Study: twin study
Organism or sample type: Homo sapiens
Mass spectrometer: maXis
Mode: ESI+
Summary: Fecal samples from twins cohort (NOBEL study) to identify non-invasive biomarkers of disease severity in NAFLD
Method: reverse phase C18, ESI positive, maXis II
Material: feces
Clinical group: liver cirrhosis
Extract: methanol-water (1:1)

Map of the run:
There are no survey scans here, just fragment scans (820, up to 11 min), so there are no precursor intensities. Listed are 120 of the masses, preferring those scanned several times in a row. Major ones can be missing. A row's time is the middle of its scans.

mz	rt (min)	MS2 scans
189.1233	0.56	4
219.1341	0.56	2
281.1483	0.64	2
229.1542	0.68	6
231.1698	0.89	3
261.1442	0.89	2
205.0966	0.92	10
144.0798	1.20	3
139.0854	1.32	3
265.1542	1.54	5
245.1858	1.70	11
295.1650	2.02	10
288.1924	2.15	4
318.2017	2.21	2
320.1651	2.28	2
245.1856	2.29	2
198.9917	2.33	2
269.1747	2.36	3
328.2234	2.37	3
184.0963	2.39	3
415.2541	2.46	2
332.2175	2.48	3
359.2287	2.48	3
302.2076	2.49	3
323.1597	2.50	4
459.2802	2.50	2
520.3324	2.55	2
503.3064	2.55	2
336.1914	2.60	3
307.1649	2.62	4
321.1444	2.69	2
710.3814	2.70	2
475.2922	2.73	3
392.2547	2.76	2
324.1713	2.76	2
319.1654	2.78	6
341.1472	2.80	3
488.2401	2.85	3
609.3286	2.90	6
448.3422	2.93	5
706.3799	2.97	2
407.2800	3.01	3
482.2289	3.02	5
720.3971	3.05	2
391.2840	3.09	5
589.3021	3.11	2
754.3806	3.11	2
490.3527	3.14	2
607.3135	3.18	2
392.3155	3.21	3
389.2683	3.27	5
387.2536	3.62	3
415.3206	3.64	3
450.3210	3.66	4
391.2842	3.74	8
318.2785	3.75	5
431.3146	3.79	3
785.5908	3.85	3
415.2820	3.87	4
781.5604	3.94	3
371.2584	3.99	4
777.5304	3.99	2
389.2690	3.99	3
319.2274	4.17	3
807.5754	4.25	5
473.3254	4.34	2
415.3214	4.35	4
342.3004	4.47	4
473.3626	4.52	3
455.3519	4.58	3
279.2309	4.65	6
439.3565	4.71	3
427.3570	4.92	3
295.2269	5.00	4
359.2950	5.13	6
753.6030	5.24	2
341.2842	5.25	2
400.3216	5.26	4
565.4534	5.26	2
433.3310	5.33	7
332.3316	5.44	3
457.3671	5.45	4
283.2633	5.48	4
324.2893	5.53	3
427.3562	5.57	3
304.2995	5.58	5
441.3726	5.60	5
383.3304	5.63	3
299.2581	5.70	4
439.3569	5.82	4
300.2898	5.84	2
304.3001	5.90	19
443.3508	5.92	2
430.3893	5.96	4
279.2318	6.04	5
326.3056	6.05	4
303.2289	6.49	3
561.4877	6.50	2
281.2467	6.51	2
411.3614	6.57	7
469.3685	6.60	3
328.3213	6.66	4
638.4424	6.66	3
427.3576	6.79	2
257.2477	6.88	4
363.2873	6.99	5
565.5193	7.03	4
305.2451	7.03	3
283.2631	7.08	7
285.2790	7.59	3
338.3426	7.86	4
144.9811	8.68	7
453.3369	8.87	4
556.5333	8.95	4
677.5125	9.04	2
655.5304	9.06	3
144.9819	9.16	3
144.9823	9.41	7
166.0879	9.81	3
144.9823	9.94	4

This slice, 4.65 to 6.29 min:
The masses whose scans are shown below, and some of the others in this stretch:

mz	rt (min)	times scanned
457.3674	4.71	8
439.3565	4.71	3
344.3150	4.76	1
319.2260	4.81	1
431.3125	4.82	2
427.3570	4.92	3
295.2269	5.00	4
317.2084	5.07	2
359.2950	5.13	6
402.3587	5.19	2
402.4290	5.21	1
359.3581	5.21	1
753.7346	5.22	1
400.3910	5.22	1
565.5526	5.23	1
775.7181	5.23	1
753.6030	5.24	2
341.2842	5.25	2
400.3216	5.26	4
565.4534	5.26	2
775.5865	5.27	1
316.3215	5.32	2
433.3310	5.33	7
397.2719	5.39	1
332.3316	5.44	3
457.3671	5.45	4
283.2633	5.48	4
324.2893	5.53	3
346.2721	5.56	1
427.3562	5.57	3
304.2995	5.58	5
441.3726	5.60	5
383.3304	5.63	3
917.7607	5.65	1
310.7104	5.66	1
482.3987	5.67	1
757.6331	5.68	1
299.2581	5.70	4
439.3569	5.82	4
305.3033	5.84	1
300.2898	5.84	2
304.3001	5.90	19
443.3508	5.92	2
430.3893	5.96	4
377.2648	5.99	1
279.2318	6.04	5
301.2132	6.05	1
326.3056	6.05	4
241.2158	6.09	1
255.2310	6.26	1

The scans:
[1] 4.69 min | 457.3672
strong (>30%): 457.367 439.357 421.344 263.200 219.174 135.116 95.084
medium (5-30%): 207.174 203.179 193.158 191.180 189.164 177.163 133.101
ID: Ion C30H49O3+, likely [M+H]+ of C30H48O3; structure open. Confidence 0.94.
Peaks: 457.367 precursor; 439.357 C30H47O2+ (H2O lost); 421.344 C30H45O+ (2 H2O lost); 263.200 C17H27O2+ (C13H22O lost); 219.174 C15H23O+; 203.179 C15H23+; 193.158 C13H21O+; 189.164 C14H21+; 177.163 C13H21+; 135.116 C10H15+; 133.101 C10H13+; 95.084 C7H11+

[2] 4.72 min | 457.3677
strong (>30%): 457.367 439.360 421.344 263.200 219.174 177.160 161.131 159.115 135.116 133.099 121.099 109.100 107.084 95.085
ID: Ion C30H49O3+, likely [M+H]+ of C30H48O3; structure open. Confidence 0.92.
Peaks: 457.367 precursor; 421.344 C30H45O+ (2 H2O lost); 263.200 C17H27O2+ (C13H22O lost); 219.174 C15H23O+; 161.131 C12H17+; 159.115 C12H15+; 135.116 C10H15+; 121.099 C9H13+; 109.100 C8H13+; 107.084 C8H11+; 95.085 C7H11+

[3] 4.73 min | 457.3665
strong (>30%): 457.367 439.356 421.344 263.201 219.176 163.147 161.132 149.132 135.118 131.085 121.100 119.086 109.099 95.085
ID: Ion C30H49O3+, likely [M+H]+ of C30H48O3; structure open. Confidence 0.91.
Peaks: 457.367 precursor; 439.356 C30H47O2+ (H2O lost); 421.344 C30H45O+ (2 H2O lost); 163.147 C12H19+; 161.132 C12H17+; 149.132 C11H17+; 131.085 C10H11+; 121.100 C9H13+; 119.086 C9H11+; 95.085 C7H11+

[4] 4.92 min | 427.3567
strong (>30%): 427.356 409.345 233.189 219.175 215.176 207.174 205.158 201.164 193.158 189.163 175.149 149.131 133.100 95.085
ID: The ion is C29H47O2+. Confidence 1.00.
Peaks: 427.356 precursor; 409.345 C29H45O+ (H2O lost); 233.189 C16H25O+ (C13H22O lost); 207.174 C14H23O+; 205.158 C14H21O+; 201.164 C15H21+; 193.158 C13H21O+; 189.163 C14H21+; 149.131 C11H17+; 133.100 C10H13+; 95.085 C7H11+

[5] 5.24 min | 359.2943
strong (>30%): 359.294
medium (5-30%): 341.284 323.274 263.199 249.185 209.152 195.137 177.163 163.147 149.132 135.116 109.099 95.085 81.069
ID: The ion is C24H39O2+. Confidence 1.00. Class: Steroids and steroid derivatives.
Peaks: 359.294 precursor; 341.284 C24H37O+ (H2O lost); 263.199 C17H27O2+ (C7H12 lost); 249.185 C16H25O2+ (C8H14 lost); 209.152 C13H21O2+ (C11H18 lost); 195.137 C12H19O2+ (C12H20 lost); 177.163 C13H21+ (C11H18O2 lost); 163.147 C12H19+ (C12H20O2 lost); 149.132 C11H17+; 135.116 C10H15+; 95.085 C7H11+; 81.069 C6H9+

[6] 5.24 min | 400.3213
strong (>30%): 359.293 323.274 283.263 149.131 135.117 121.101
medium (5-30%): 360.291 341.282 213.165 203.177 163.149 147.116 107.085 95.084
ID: The ion is C26H42NO2+. Confidence 0.97. Class: Steroids and steroid derivatives.
Peaks: 359.293 C24H39O2+ (C2H3N lost); 341.282 C24H37O+ (C2H5NO lost); 283.263 C18H35O2+ (C8H7N lost); 149.131 C11H17+; 147.116 C11H15+; 135.117 C10H15+; 121.101 C9H13+; 107.085 C8H11+; 95.084 C7H11+

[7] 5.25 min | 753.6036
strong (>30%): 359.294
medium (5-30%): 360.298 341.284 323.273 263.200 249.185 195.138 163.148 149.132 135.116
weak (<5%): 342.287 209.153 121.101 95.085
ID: The ion is C48H81O6+. Confidence 1.00. Class: Steroids and steroid derivatives.
Peaks: 359.294 C24H39O2+; 323.273 C24H35+; 263.200 C17H27O2+; 249.185 C16H25O2+; 209.153 C13H21O2+; 195.138 C12H19O2+; 149.132 C11H17+; 135.116 C10H15+; 121.101 C9H13+

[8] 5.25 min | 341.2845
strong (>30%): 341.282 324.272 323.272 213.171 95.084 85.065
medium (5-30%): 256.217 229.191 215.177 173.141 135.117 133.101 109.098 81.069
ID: The ion is C24H37O+. Confidence 0.96.
Peaks: 341.282 precursor; 323.272 C24H35+ (H2O lost); 256.217 C19H28+•; 215.177 C16H23+ (C8H14O lost); 135.117 C10H15+; 133.101 C10H13+; 95.084 C7H11+; 85.065 C5H9O+; 81.069 C6H9+

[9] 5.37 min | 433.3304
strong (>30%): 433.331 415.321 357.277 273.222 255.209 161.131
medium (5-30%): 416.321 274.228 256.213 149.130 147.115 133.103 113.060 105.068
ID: Ion C27H45O4+, likely [M+H]+ of C27H44O4; structure open. Confidence 0.95.
Peaks: 433.331 precursor; 415.321 C27H43O3+ (H2O lost); 357.277 C24H37O2+ (C3H8O2 lost); 274.228 C19H30O+•; 255.209 C19H27+ (C8H18O4 lost); 161.131 C12H17+; 105.068 C8H9+

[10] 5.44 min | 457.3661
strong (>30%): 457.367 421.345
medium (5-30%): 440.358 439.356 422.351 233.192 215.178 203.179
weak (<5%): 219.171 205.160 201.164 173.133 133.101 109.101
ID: Ion C30H49O3+, likely [M+H]+ of C30H48O3; structure open. Confidence 0.80.
Peaks: 457.367 precursor; 439.356 C30H47O2+ (H2O lost); 421.345 C30H45O+ (2 H2O lost); 215.178 C16H23+; 203.179 C15H23+; 133.101 C10H13+; 109.101 C8H13+

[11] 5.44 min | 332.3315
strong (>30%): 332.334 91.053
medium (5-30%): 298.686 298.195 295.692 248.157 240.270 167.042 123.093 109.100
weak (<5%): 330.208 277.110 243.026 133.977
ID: Candidate ion formulas, none certain: C23H42N+, score 0.11. By mass alone: 109.100 C8H13+, 91.053 C7H7+. Often a marker: 91.053 (benzyl or tropylium); isomers are possible.

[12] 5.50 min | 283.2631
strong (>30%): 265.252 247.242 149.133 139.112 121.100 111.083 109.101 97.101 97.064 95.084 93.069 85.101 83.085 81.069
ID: The ion is C18H35O2+. Confidence 1.00.
Peaks: 265.252 C18H33O+ (H2O lost); 247.242 C18H31+ (2 H2O lost); 139.112 C9H15O+ (C9H20O lost); 121.100 C9H13+; 109.101 C8H13+ (C10H22O2 lost); 97.101 C7H13+ (C11H22O2 lost); 97.064 C6H9O+ (C12H26O lost); 95.084 C7H11+ (C11H24O2 lost); 93.069 C7H9+; 85.101 C6H13+ (C12H22O2 lost); 83.085 C6H11+; 81.069 C6H9+

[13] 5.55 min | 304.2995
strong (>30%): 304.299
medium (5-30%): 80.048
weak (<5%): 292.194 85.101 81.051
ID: Cetylpyridinium, CCCCCCCCCCCCCCCC[n+]1ccccc1 or a close isomer (C21H38N, [M]+). Confidence 0.97. Class: Pyridines and derivatives.
Peaks: 304.299 precursor; 80.048 C5H6N+

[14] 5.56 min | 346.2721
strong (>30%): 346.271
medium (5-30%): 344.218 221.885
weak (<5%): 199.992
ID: The ion is C20H37NNaO2+. Another ion of the same compound would help confirm this.

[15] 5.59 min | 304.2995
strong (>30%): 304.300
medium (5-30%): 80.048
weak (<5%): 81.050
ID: Cetylpyridinium, CCCCCCCCCCCCCCCC[n+]1ccccc1 or a close isomer (C21H38N, [M]+). Confidence 0.91. Class: Pyridines and derivatives.
Peaks: 304.300 precursor; 80.048 C5H6N+

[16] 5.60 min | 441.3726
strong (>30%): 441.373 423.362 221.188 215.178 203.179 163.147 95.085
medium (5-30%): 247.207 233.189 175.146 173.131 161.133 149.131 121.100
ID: Formula C30H48O2, ion [M+H]+. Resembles Soyaspongenol C (CC1(C)C=CC2(C)CCC3(C)C(=CCC4C5(C)CCC(O)C(C)(CO)C5CCC43C)C2C1) but not peak for peak; possibly an isomer.
Peaks: 441.373 precursor; 423.362 C30H47O+ (H2O lost); 233.189 C16H25O+; 221.188 C15H25O+; 215.178 C16H23+; 203.179 C15H23+; 175.146 C13H19+; 173.131 C13H17+; 163.147 C12H19+; 149.131 C11H17+; 121.100 C9H13+; 95.085 C7H11+

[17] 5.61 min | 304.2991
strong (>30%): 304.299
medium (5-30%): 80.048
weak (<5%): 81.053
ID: Cetylpyridinium, CCCCCCCCCCCCCCCC[n+]1ccccc1 or a close isomer (C21H38N, [M]+). Confidence 0.91.
Peaks: 304.299 precursor; 80.048 C5H6N+

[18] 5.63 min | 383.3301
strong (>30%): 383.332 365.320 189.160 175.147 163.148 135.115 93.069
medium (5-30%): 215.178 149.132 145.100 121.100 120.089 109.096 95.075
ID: By mass alone: 149.132 C11H17+, 145.100 C11H13+, 135.115 C10H15+, 121.100 C9H13+, 93.069 C7H9+.

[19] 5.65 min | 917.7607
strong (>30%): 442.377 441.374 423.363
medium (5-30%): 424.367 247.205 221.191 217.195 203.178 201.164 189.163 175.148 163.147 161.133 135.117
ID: By mass alone: 163.147 C12H19+.

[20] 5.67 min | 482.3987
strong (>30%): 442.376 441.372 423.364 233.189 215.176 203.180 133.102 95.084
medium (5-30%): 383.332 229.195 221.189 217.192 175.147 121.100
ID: The ion is C32H52NO2+. Another ion of the same compound would help confirm this.

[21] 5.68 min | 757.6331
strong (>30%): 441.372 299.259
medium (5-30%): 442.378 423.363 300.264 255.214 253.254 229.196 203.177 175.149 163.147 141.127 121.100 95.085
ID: Best ion formula, uncertain: C48H85O6+.

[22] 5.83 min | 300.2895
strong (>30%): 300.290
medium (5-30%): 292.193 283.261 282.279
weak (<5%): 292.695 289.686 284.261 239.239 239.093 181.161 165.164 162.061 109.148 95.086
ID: The ion is C18H38NO2+.

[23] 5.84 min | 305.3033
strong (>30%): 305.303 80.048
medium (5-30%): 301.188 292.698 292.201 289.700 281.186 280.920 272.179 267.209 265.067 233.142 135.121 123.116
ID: Best ion formula, uncertain: C21H38N+. The selected precursor is its M+1 isotope peak.

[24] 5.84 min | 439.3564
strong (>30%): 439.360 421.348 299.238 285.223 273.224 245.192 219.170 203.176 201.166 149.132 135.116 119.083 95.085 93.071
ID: By mass alone: 149.132 C11H17+, 135.116 C10H15+, 95.085 C7H11+.

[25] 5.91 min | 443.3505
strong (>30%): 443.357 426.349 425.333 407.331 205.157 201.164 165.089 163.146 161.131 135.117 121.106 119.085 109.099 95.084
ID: By mass alone: 163.146 C12H19+, 119.085 C9H11+.

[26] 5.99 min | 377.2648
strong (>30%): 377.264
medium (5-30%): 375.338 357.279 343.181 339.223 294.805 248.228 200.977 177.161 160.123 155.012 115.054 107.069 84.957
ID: Best ion formula, uncertain: C21H38NaO4+. A better scan would help confirm this.

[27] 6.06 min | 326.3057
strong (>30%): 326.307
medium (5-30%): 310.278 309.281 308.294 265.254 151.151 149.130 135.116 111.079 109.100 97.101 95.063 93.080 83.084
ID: Neutral losses: H2O to 308.294. By mass alone: 109.100 C8H13+, 97.101 C7H13+, 83.084 C6H11+.

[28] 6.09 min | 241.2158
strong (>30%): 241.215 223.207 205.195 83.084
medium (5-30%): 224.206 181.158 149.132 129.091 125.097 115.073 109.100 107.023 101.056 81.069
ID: Ion C15H29O2+, likely [M+H]+ of C15H28O2; structure open. Confidence 0.85.
Peaks: 241.215 precursor; 205.195 C15H25+ (2 H2O lost); 181.158 C12H21O+ (C3H8O lost); 129.091 C7H13O2+ (C8H16 lost); 109.100 C8H13+ (C7H16O2 lost); 83.084 C6H11+ (C9H18O2 lost); 81.069 C6H9+ (C9H20O2 lost)
Candidates for C15H28O2 [M+H]+, with the chance of each: 5-undecyloxolan-2-one, CCCCCCCCCCCC1CCC(=O)O1, p=22%; Cyclopentadecanolide, O=C1CCCCCCCCCCCCCCO1, p=7%; 6-decyloxan-2-one, CCCCCCCCCCC1CCCC(=O)O1, p=3%; not listed, p=68%

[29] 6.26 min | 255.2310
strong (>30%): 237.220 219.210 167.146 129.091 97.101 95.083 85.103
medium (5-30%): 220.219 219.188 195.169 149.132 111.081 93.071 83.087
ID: The ion is C16H31O2+. Much of the strong signal is not assigned to this ion.

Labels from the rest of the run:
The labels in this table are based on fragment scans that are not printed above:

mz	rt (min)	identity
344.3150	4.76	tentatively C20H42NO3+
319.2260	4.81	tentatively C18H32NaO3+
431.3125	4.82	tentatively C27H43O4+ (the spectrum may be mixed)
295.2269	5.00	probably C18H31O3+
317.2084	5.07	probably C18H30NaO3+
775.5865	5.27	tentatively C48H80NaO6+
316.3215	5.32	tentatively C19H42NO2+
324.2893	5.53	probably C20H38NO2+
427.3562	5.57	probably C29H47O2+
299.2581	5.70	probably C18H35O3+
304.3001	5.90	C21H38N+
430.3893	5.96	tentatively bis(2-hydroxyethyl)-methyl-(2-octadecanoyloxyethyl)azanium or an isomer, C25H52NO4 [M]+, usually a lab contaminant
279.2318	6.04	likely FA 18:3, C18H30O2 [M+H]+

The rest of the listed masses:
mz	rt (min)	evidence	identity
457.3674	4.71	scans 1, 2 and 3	probably C30H48O3 [M+H]+
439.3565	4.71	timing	probably [M+H-H2O]+ of the molecule that gives 457.3674 (C30H48O3)
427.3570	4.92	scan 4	C29H47O2+
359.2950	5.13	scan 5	C24H39O2+
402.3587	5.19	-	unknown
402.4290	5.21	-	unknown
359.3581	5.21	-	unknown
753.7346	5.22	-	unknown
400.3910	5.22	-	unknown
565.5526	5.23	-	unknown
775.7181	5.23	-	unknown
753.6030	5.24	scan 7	C48H81O6+
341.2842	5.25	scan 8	C24H37O+
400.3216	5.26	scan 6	C26H42NO2+
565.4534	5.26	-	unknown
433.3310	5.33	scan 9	probably C27H44O4 [M+H]+
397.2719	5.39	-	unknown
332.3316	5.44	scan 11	unknown
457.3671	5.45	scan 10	probably C30H48O3 [M+H]+
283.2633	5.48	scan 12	C18H35O2+
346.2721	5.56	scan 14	probably C20H37NNaO2+
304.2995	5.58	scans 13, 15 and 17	Cetylpyridinium or an isomer, C21H38N [M]+, usually a lab contaminant
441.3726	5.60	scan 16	tentatively Soyaspongenol C or an isomer, C30H48O2 [M+H]+
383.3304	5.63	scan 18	unknown
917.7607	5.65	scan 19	unknown
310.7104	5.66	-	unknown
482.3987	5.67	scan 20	probably C32H52NO2+
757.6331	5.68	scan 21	tentatively C48H85O6+
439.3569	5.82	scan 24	unknown
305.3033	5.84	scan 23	perhaps an isotope peak of C21H38N+
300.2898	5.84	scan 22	probably C18H38NO2+
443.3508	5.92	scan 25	unknown
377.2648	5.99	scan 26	tentatively C21H38NaO4+
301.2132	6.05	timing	probably [M+Na]+ of the molecule that gives 279.2318 (likely FA 18:3)
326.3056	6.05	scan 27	unknown
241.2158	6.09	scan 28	probably C15H28O2 [M+H]+
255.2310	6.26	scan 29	probably C16H31O2+ (the spectrum may be mixed)

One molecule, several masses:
- At 4.71 min, 2 masses probably come from one molecule, C30H48O3: 457.3674 [M+H]+ and 439.3565 [M+H-H2O]+.
- At 6.04 min, 2 masses probably come from one molecule, likely FA 18:3 (C18H30O2): 279.2318 [M+H]+ and 301.2132 [M+Na]+.